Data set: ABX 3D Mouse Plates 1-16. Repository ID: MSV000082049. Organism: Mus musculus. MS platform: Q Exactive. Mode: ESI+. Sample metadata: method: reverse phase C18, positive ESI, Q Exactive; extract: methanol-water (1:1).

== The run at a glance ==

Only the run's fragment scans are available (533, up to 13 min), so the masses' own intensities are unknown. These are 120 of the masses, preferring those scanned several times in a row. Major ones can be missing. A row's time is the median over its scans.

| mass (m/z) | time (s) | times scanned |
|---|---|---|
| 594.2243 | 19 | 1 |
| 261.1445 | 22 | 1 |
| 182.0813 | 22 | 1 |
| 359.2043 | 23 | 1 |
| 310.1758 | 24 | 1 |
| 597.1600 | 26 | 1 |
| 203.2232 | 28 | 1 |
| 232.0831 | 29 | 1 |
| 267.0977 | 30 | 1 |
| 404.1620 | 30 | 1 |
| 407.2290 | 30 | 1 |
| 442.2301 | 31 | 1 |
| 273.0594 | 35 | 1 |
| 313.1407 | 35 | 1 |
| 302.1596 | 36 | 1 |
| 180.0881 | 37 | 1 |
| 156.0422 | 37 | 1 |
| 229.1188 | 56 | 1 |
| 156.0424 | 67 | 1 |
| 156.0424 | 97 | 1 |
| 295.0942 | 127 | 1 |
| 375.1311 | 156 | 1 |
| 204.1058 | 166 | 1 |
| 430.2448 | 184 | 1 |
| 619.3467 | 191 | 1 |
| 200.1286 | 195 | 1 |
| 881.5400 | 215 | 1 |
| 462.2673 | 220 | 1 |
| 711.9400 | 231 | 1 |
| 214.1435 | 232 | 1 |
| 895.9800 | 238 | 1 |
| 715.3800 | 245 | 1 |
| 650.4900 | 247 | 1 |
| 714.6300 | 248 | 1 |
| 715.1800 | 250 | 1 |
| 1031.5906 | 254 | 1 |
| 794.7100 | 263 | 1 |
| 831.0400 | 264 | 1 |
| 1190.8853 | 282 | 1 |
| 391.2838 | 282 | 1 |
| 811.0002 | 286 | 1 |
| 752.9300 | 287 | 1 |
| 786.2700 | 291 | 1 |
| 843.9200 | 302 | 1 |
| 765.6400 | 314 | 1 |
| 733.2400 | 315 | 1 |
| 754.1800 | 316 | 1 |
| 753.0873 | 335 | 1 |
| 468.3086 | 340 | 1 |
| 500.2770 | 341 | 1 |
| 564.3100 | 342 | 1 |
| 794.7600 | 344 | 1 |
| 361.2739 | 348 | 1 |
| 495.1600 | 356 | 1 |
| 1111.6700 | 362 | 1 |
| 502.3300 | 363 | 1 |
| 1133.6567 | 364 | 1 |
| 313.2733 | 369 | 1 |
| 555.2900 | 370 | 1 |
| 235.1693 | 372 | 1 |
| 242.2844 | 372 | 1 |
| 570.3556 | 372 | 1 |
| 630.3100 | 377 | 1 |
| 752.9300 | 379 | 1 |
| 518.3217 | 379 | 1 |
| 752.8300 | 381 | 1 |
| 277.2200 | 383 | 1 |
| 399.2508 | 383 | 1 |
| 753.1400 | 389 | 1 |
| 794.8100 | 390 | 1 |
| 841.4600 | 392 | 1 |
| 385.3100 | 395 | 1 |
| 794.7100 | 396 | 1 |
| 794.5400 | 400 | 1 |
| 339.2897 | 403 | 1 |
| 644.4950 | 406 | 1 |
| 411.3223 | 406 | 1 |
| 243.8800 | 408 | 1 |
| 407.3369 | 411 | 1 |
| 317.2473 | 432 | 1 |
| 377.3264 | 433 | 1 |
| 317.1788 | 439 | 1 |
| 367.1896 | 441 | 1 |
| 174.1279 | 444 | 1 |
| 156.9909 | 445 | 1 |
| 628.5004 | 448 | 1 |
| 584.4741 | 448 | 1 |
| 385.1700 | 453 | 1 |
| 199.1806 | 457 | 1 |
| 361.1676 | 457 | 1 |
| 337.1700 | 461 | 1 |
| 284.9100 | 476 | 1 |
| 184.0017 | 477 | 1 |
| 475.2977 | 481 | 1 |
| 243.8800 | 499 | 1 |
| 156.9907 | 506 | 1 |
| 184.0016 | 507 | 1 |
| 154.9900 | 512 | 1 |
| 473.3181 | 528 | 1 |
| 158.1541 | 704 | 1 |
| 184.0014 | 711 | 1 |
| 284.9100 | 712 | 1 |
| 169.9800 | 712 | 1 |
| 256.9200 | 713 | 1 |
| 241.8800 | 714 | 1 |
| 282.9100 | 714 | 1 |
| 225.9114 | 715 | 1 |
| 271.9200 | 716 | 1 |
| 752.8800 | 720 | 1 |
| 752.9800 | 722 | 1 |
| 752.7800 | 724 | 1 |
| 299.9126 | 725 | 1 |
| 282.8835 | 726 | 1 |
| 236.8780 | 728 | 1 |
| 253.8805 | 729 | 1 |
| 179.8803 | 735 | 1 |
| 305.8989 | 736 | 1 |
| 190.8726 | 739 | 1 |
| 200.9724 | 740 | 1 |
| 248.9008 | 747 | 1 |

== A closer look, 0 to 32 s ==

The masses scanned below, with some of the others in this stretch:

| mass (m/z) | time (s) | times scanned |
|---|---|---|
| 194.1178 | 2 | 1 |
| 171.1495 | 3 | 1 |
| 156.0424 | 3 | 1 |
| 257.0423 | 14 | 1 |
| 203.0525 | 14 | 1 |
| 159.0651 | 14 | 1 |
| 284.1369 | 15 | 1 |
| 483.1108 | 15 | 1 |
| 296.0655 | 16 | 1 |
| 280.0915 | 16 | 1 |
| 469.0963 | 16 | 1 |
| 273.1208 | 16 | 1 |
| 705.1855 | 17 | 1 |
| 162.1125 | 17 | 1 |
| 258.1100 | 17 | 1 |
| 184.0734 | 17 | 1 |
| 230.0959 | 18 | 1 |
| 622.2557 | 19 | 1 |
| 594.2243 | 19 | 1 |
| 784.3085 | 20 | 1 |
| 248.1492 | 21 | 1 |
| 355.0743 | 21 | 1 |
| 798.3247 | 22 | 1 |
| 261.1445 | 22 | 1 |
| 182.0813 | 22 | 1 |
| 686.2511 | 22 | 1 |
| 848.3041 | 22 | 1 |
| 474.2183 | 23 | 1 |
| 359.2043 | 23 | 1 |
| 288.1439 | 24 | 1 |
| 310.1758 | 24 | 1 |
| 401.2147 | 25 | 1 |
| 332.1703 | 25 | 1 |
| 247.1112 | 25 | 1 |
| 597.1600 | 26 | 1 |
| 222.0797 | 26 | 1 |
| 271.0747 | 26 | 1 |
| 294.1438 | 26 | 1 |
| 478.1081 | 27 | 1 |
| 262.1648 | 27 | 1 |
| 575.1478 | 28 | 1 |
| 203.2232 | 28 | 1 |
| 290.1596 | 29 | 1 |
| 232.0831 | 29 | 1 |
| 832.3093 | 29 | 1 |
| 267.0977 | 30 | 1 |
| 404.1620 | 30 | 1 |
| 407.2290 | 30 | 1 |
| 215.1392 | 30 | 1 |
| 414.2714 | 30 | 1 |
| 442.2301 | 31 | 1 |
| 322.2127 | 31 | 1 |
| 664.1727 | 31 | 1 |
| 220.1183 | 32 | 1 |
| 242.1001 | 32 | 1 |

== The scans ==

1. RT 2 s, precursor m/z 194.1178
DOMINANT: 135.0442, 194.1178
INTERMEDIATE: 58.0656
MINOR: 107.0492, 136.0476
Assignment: Tentatively (4-carboxyphenyl)methyl-trimethylazanium, C[N+](C)(C)Cc1ccc(C(=O)O)cc1 (C11H16NO2, [M]+).
Peak assignments:
194.1178: C11H16NO2+ (precursor)
135.0442: C8H7O2+
107.0492: C7H7O+
58.0656: C3H8N+
Chance of each structure for C11H16NO2 [M]+:
(4-carboxyphenyl)methyl-trimethylazanium, C[N+](C)(C)Cc1ccc(C(=O)O)cc1: 58%
(3-carboxyphenyl)methyl-trimethylazanium, C[N+](C)(C)Cc1cccc(C(=O)O)c1: 6%
not listed: 36%

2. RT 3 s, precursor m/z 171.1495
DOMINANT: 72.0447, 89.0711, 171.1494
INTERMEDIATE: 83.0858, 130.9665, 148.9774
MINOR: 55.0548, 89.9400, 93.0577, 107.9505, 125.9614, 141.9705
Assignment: Likely formula C9H18N2O ([M+H]+, ion C9H19N2O+).
Peak assignments:
171.1494: C9H19N2O+ (precursor)
89.0711: C3H9N2O+
83.0858: C6H11+
72.0447: C3H6NO+
Chance of each structure for C9H18N2O [M+H]+:
3-Cyclohexyl-1,1-dimethylurea, CN(C)C(=O)NC1CCCCC1: 25%
not listed: 75%

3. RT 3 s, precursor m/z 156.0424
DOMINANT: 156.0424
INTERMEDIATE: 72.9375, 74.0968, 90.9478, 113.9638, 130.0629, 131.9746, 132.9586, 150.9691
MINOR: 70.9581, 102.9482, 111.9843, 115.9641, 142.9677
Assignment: Likely inorganic or metal-containing ion. This scan alone may not settle the call.

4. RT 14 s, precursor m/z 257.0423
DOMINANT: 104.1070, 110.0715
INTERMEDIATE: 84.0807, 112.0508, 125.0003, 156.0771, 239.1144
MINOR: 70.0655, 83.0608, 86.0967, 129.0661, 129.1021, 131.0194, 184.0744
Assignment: Precursor loses C5H8O4 to 125.0003. Fragments with one fitting formula: 110.0715 C5H8N3+, 83.0608 C4H7N2+. No formula scored well. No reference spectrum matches.

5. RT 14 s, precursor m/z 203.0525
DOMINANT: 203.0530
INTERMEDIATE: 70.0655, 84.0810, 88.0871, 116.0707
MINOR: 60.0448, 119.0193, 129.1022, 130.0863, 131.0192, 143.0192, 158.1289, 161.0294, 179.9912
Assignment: Fragments with one fitting formula: 60.0448 C2H6NO+. No formula scored well. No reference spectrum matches.

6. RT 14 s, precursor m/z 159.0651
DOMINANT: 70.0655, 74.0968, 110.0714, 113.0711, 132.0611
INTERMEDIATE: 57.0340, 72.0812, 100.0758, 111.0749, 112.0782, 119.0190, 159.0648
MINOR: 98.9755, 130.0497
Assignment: Fragments with one fitting formula: 130.0497 C5H8NO3+, 113.0711 C5H9N2O+, 110.0714 C5H8N3+, 57.0340 C3H5O+. No formula scored well. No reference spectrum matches.

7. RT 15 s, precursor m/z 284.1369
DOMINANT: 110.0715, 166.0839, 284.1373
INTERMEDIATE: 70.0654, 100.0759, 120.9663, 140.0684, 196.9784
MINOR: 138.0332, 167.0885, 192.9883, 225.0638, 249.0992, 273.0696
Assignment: Tentative composition C11H23KN3O3+. Another ion of the same compound would help confirm this.

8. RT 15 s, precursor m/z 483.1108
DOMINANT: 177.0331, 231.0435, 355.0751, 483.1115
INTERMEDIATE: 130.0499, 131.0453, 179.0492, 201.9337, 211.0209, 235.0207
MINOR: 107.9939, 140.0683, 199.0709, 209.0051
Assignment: Fragments with one fitting formula: 130.0499 C5H8NO3+. No formula scored well. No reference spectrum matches.

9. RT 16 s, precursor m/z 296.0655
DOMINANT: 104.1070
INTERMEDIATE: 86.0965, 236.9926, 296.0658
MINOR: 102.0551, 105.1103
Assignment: Likely Glycero-3-phosphocholine, C[N+](C)(C)CCOP(=O)([O-])OCC(O)CO (C8H20NO6P, [M+K]+). Likely class: Glycerophospholipids.
Peak assignments:
296.0658: C8H20KNO6P+ (precursor)
236.9926: C5H11KO6P+ (piece *CCOP(=O)([O-])OCC(O)CO)
104.1070: C5H14NO+ choline
86.0965: C5H12N+
Chance of each structure for C8H20NO6P [M+K]+:
Glycero-3-phosphocholine, C[N+](C)(C)CCOP(=O)([O-])OCC(O)CO: 87%
not listed: 13%

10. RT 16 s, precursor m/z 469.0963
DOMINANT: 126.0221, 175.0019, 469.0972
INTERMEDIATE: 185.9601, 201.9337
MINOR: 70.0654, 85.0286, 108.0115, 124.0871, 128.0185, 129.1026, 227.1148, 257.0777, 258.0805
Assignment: Fragments with one fitting formula: 124.0871 C6H10N3+, 85.0286 C4H5O2+, 70.0654 C4H8N+. No formula scored well. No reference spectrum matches.

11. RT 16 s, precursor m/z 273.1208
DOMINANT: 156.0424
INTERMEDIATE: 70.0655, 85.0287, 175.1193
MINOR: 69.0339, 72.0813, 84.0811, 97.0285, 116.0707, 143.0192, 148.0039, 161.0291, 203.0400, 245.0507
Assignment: Tentative composition C10H22KN2O4+. Another ion of the same compound would help confirm this.
Peak assignments:
156.0424: C5H11KNO2+
116.0707: C5H10NO2+
97.0285: C5H5O2+
85.0287: C4H5O2+
84.0811: C5H10N+
72.0813: C4H10N+
70.0655: C4H8N+
69.0339: C4H5O+

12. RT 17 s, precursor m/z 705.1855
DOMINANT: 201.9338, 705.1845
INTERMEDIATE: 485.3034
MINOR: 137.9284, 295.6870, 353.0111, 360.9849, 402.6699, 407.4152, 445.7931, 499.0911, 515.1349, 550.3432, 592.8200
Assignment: Composition C27H38NaO20+; not identified further. This scan alone may not settle the call. Some main peaks are unassigned, so the spectrum may be mixed.

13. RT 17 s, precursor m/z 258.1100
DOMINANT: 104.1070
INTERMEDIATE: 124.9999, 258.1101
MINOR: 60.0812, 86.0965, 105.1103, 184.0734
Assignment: Appears at about the same time as scan 9, and the two masses fit one molecule, C8H20NO6P, as [M+K]+ there and [M+H]+ here. C8H20NO6P, seen as [M+H]+. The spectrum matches Glycero-3-phosphocholine, C(C[N+](C)(C)C)OP(=O)([O-])OCC(O)CO (MSI level 2). Compound class: Lipids and lipid-like molecules / Glycerophospholipids.
Peak assignments:
258.1101: C8H21NO6P+ (precursor)
184.0734: C5H15NO4P+
124.9999: C2H6O4P+
104.1070: C5H14NO+
86.0965: C5H12N+
60.0812: C3H10N+

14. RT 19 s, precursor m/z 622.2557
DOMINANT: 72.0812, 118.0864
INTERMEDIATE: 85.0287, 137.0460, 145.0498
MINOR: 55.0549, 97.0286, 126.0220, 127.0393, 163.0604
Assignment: Fragments with one fitting formula: 137.0460 C5H5N4O+, 118.0864 C5H12NO2+, 85.0287 C4H5O2+, 72.0812 C4H10N+. No formula scored well. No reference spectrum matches.

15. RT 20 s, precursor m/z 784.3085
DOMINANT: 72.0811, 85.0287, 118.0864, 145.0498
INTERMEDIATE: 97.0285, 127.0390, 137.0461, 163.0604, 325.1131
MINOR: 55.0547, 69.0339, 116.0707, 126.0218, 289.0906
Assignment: Fragments with one fitting formula: 137.0461 C5H5N4O+, 127.0390 C6H7O3+, 118.0864 C5H12NO2+, 97.0285 C5H5O2+, 85.0287 C4H5O2+, 72.0811 C4H10N+. No formula scored well. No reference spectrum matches.

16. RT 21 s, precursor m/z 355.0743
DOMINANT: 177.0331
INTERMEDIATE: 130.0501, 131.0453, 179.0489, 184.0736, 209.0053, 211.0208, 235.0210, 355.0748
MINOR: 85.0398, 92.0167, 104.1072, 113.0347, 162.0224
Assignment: [M+H]+ of C10H18N4O6S2; probably Cys-Gly disulfide, NC(CSSCC(N)C(=O)NCC(=O)O)C(=O)NCC(=O)O or a near isomer. Likely class: Carboxylic acids and derivatives.
Peak assignments:
355.0748: C10H19N4O6S2+ (precursor)
235.0210: C7H11N2O3S2+
211.0208: C5H11N2O3S2+
209.0053: C5H9N2O3S2+
179.0489: C5H11N2O3S+
177.0331: C5H9N2O3S+
162.0224: C5H8NO3S+
131.0453: C4H7N2O3+
130.0501: C5H8NO3+
113.0347: C4H5N2O2+
104.1072: C5H14NO+
92.0167: C2H6NOS+
85.0398: C3H5N2O+

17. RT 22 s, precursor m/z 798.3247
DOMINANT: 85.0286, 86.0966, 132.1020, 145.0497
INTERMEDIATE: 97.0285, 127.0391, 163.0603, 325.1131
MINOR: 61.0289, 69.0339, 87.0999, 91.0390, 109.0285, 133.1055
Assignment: Tentative composition C30H56NO23+.
Peak assignments:
325.1131: C12H21O10+
163.0603: C6H11O5+
145.0497: C6H9O4+
132.1020: C6H14NO2+
127.0391: C6H7O3+
109.0285: C6H5O2+
97.0285: C5H5O2+
91.0390: C3H7O3+
86.0966: C5H12N+
85.0286: C4H5O2+

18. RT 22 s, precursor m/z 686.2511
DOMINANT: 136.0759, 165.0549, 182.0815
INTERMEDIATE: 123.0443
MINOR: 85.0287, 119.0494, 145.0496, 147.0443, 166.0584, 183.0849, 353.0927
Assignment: Fragments with one fitting formula: 136.0759 C8H10NO+, 123.0443 C7H7O2+. No formula scored well. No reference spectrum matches.

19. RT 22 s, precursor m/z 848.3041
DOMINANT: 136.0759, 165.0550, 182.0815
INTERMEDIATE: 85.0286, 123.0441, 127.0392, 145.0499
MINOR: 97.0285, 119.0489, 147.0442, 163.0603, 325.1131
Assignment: Fragments with one fitting formula: 136.0759 C8H10NO+, 127.0392 C6H7O3+, 123.0441 C7H7O2+, 97.0285 C5H5O2+, 85.0286 C4H5O2+. No formula scored well. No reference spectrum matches.

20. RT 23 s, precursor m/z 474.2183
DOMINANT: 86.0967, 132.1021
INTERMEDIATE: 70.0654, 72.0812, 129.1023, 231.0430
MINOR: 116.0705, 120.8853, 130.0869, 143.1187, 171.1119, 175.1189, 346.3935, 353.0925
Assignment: Tentative composition C19H32N5O9+. Another ion of the same compound would help confirm this.
Peak assignments:
175.1189: C6H15N4O2+
143.1187: C7H15N2O+
132.1021: C6H14NO2+
130.0869: C6H12NO2+
129.1023: C6H13N2O+
86.0967: C5H12N+
72.0812: C4H10N+
70.0654: C4H8N+

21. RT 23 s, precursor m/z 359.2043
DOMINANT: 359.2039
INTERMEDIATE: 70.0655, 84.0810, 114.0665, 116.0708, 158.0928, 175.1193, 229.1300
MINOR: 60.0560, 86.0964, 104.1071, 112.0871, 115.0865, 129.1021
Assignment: Likely formula C14H26N6O5 ([M+H]+, ion C14H27N6O5+).
Peak assignments:
359.2039: C14H27N6O5+ (precursor)
229.1300: C9H17N4O3+
175.1193: C6H15N4O2+
158.0928: C6H12N3O2+
129.1021: C6H13N2O+
116.0708: C5H10NO2+
115.0865: C5H11N2O+
114.0665: C4H8N3O+
112.0871: C5H10N3+
104.1071: C5H14NO+
86.0964: C5H12N+
84.0810: C5H10N+
70.0655: C4H8N+

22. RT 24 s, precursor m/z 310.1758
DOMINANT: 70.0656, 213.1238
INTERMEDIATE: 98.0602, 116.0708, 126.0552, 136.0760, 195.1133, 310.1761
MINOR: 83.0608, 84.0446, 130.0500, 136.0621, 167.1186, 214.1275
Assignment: [M+H]+ of C15H23N3O4; probably Pro-Pro-Pro, O=C(O)C1CCCN1C(=O)C1CCCN1C(=O)C1CCCN1 or a near isomer. Likely class: Polypeptides.
Peak assignments:
310.1761: C15H24N3O4+ (precursor)
213.1238: C10H17N2O3+
195.1133: C10H15N2O2+
167.1186: C9H15N2O+
136.0760: C8H10NO+
130.0500: C5H8NO3+
126.0552: C6H8NO2+
116.0708: C5H10NO2+
98.0602: C5H8NO+
84.0446: C4H6NO+
83.0608: C4H7N2+
70.0656: C4H8N+

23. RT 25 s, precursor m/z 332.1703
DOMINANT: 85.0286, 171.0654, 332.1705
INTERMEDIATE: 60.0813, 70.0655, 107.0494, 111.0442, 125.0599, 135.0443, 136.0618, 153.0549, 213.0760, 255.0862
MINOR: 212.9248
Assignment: A weak lead: CAR 8:2;O3, C15H25NO7, [M+H]+.
Peak assignments:
332.1705: C15H26NO7+ (precursor)
255.0862: C12H15O6+
213.0760: C10H13O5+
171.0654: C8H11O4+
153.0549: C8H9O3+
135.0443: C8H7O2+
125.0599: C7H9O2+
111.0442: C6H7O2+
107.0494: C7H7O+
85.0286: C4H5O2+
70.0655: C4H8N+
60.0813: C3H10N+

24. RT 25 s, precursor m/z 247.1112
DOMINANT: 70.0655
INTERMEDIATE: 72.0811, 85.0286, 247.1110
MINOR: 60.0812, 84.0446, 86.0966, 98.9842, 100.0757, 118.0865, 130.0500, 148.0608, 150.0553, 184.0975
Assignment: [M+H]+ of C10H18N2O3S; probably Prolyl-Methionine, CSCCC(NC(=O)C1CCCN1)C(=O)O or a near isomer. Likely class: Carboxylic acids and derivatives.
Peak assignments:
247.1110: C10H19N2O3S+ (precursor)
150.0553: C8H8NO2+
118.0865: C5H12NO2+
100.0757: C5H10NO+
86.0966: C5H12N+
85.0286: C4H5O2+
84.0446: C4H6NO+
72.0811: C4H10N+
70.0655: C4H8N+

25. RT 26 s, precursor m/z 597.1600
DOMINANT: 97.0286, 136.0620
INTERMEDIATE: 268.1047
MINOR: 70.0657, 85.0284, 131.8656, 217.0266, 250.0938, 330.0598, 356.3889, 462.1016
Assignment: Tentatively Nc1ncnc2c1ncn2C1OC(COP(=O)(O)OC2C(CO)OC(n3cnc4c(N)ncnc43)C2O)C(O)C1O or a related isomer (C20H25N10O10P, [M+H]+). Likely class: Purine nucleotides.
Peak assignments:
136.0620: C5H6N5+
97.0286: C5H5O2+
Chance of each structure for C20H25N10O10P [M+H]+:
Nc1ncnc2c1ncn2C1OC(COP(=O)(O)OC2C(CO)OC(n3cnc4c(N)ncnc43)C2O)C(O)C1O: 32%
Nc1ncnc2c1ncn2C1OC(COP(=O)(O)OC2C(O)C(CO)OC2n2cnc3c(N)ncnc32)C(O)C1O: 10%
Nc1ncnc2c1ncn2C1OC(COP(=O)(O)OCC2OC(n3cnc4c(N)ncnc43)C(O)C2O)C(O)C1O: 4%
COC1OC(n2cnc3c(N)ncnc32)C(O)C1OP(=O)(O)OCC1OC(n2cnc3c(N)ncnc32)C(O)C1O: 4%
not listed: 50%

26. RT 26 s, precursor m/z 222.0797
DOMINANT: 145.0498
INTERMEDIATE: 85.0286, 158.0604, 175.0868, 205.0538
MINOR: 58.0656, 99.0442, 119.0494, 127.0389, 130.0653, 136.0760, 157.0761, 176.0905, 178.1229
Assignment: Composition C8H16NO4S+; not identified further. This scan alone may not settle the call.
Peak assignments:
205.0538: C8H13O4S+
145.0498: C6H9O4+
127.0389: C6H7O3+
119.0494: C8H7O+
99.0442: C5H7O2+
85.0286: C4H5O2+

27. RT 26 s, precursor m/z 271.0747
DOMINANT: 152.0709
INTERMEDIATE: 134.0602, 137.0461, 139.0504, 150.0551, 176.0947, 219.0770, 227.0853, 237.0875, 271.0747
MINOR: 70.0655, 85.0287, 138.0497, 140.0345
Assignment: Tentative composition C11H15N2O4S+.
Peak assignments:
271.0747: C11H15N2O4S+ (precursor)
237.0875: C11H13N2O4+
227.0853: C10H15N2O2S+
219.0770: C11H11N2O3+
176.0947: C10H12N2O+•
152.0709: C8H10NO2+
150.0551: C8H8NO2+
140.0345: C6H6NO3+
139.0504: C6H7N2O2+
134.0602: C8H8NO+
85.0287: C4H5O2+
70.0655: C4H8N+
Chance of each structure for C11H14N2O4S [M+H]+:
Cc1ncc(CO)c(C2NC(C(=O)O)CS2)c1O: 50%
not listed: 50%

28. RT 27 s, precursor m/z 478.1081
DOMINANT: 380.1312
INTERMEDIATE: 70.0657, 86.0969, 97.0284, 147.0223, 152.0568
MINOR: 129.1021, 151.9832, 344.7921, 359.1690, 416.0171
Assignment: Precursor loses H3PO4 to 380.1312. Fragments with one fitting formula: 97.0284 C5H5O2+, 86.0969 C5H12N+, 70.0657 C4H8N+. No formula scored well. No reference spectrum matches.

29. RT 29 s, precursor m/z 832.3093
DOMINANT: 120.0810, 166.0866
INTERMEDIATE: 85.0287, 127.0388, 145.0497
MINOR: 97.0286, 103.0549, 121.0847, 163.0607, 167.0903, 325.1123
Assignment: Tentative composition C33H54NO23+.
Peak assignments:
166.0866: C9H12NO2+
163.0607: C6H11O5+
145.0497: C6H9O4+
127.0388: C6H7O3+
120.0810: C8H10N+
97.0286: C5H5O2+
85.0287: C4H5O2+

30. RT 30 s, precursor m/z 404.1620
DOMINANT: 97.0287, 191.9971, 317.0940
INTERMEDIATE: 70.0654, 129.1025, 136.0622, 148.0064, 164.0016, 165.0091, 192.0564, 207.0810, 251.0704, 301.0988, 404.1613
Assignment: Fragments with one fitting formula: 129.1025 C6H13N2O+, 97.0287 C5H5O2+, 70.0654 C4H8N+. No formula scored well. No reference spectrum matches.

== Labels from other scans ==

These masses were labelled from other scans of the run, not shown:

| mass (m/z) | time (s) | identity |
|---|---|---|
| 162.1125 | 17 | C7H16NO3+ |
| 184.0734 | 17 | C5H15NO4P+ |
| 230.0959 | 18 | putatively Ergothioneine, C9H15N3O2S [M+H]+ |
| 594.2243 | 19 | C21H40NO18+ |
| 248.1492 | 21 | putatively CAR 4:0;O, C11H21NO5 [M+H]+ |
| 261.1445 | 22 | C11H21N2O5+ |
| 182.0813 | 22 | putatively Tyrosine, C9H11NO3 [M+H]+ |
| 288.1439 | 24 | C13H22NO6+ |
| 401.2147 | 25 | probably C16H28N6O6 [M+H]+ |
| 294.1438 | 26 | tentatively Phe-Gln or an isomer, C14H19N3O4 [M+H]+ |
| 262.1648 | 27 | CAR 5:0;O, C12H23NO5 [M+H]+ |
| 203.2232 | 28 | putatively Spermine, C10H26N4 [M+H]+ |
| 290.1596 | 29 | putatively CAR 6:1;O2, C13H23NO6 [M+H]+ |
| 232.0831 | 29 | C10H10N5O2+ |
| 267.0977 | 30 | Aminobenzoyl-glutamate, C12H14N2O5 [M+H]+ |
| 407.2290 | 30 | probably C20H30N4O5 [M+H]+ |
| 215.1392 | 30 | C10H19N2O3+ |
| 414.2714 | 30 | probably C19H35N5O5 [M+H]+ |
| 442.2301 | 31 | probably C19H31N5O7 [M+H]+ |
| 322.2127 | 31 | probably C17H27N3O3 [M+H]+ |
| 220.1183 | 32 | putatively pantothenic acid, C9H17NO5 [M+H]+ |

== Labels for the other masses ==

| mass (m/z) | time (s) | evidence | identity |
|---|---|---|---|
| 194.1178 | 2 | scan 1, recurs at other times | tentatively (4-carboxyphenyl)methyl-trimethylazanium, C11H16NO2 [M]+, usually a lab contaminant (perhaps background, or a peak's tail) |
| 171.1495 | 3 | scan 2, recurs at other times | probably C9H18N2O [M+H]+ (perhaps background, or a peak's tail) |
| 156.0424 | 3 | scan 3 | probably an inorganic or metal-containing ion |
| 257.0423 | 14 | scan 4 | unassigned |
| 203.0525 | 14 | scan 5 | unassigned |
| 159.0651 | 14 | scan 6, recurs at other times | unassigned (perhaps background, or a peak's tail) |
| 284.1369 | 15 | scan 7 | tentatively C11H23KN3O3+ |
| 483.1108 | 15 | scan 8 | unassigned |
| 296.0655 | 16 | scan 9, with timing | probably [M+K]+ of the molecule that gives 258.1100 (putatively Glycero-3-phosphocholine) |
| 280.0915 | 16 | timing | probably [M+Na]+ of the molecule that gives 258.1100 (putatively Glycero-3-phosphocholine) |
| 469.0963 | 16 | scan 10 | unassigned |
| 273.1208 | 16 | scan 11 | tentatively C10H22KN2O4+ |
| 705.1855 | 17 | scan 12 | probably C27H38NaO20+ (the spectrum may be mixed) |
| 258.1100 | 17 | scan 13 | putatively Glycero-3-phosphocholine, C8H20NO6P [M+H]+ |
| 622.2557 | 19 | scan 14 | unassigned |
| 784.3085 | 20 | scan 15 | unassigned |
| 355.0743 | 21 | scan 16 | likely Cys-Gly disulfide or an isomer, C10H18N4O6S2 [M+H]+ |
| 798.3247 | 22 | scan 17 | tentatively C30H56NO23+ |
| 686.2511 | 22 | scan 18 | unassigned |
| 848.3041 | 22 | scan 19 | unassigned |
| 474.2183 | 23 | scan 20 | tentatively C19H32N5O9+ |
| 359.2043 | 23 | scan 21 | probably C14H26N6O5 [M+H]+ |
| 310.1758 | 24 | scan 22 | likely Pro-Pro-Pro or an isomer, C15H23N3O4 [M+H]+ |
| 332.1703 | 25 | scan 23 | tentatively CAR 8:2;O3, C15H25NO7 [M+H]+ |
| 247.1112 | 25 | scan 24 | likely Prolyl-Methionine or an isomer, C10H18N2O3S [M+H]+ |
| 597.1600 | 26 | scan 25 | tentatively Nc1ncnc2c1ncn2C1OC(COP(=O)(O)OC2C(CO)OC(n3cnc4c(N)ncnc43)C2O)C(O)C1O or an isomer, C20H25N10O10P [M+H]+ |
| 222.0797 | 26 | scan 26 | probably C8H16NO4S+ |
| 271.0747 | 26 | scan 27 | tentatively C11H15N2O4S+ |
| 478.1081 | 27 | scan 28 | unassigned |
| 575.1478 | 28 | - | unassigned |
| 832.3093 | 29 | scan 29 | tentatively C33H54NO23+ |
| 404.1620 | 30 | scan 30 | unassigned |
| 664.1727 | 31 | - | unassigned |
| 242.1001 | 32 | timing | probably [M+Na]+ of the molecule that gives 220.1183 (putatively pantothenic acid) |

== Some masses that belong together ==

- At 17 s, 3 masses probably come from one molecule, putatively Glycero-3-phosphocholine (C8H20NO6P): 258.1100 [M+H]+, 280.0915 [M+Na]+ and 296.0655 [M+K]+.
- At 32 s, 2 masses probably come from one molecule, putatively pantothenic acid (C9H17NO5): 220.1183 [M+H]+ and 242.1001 [M+Na]+.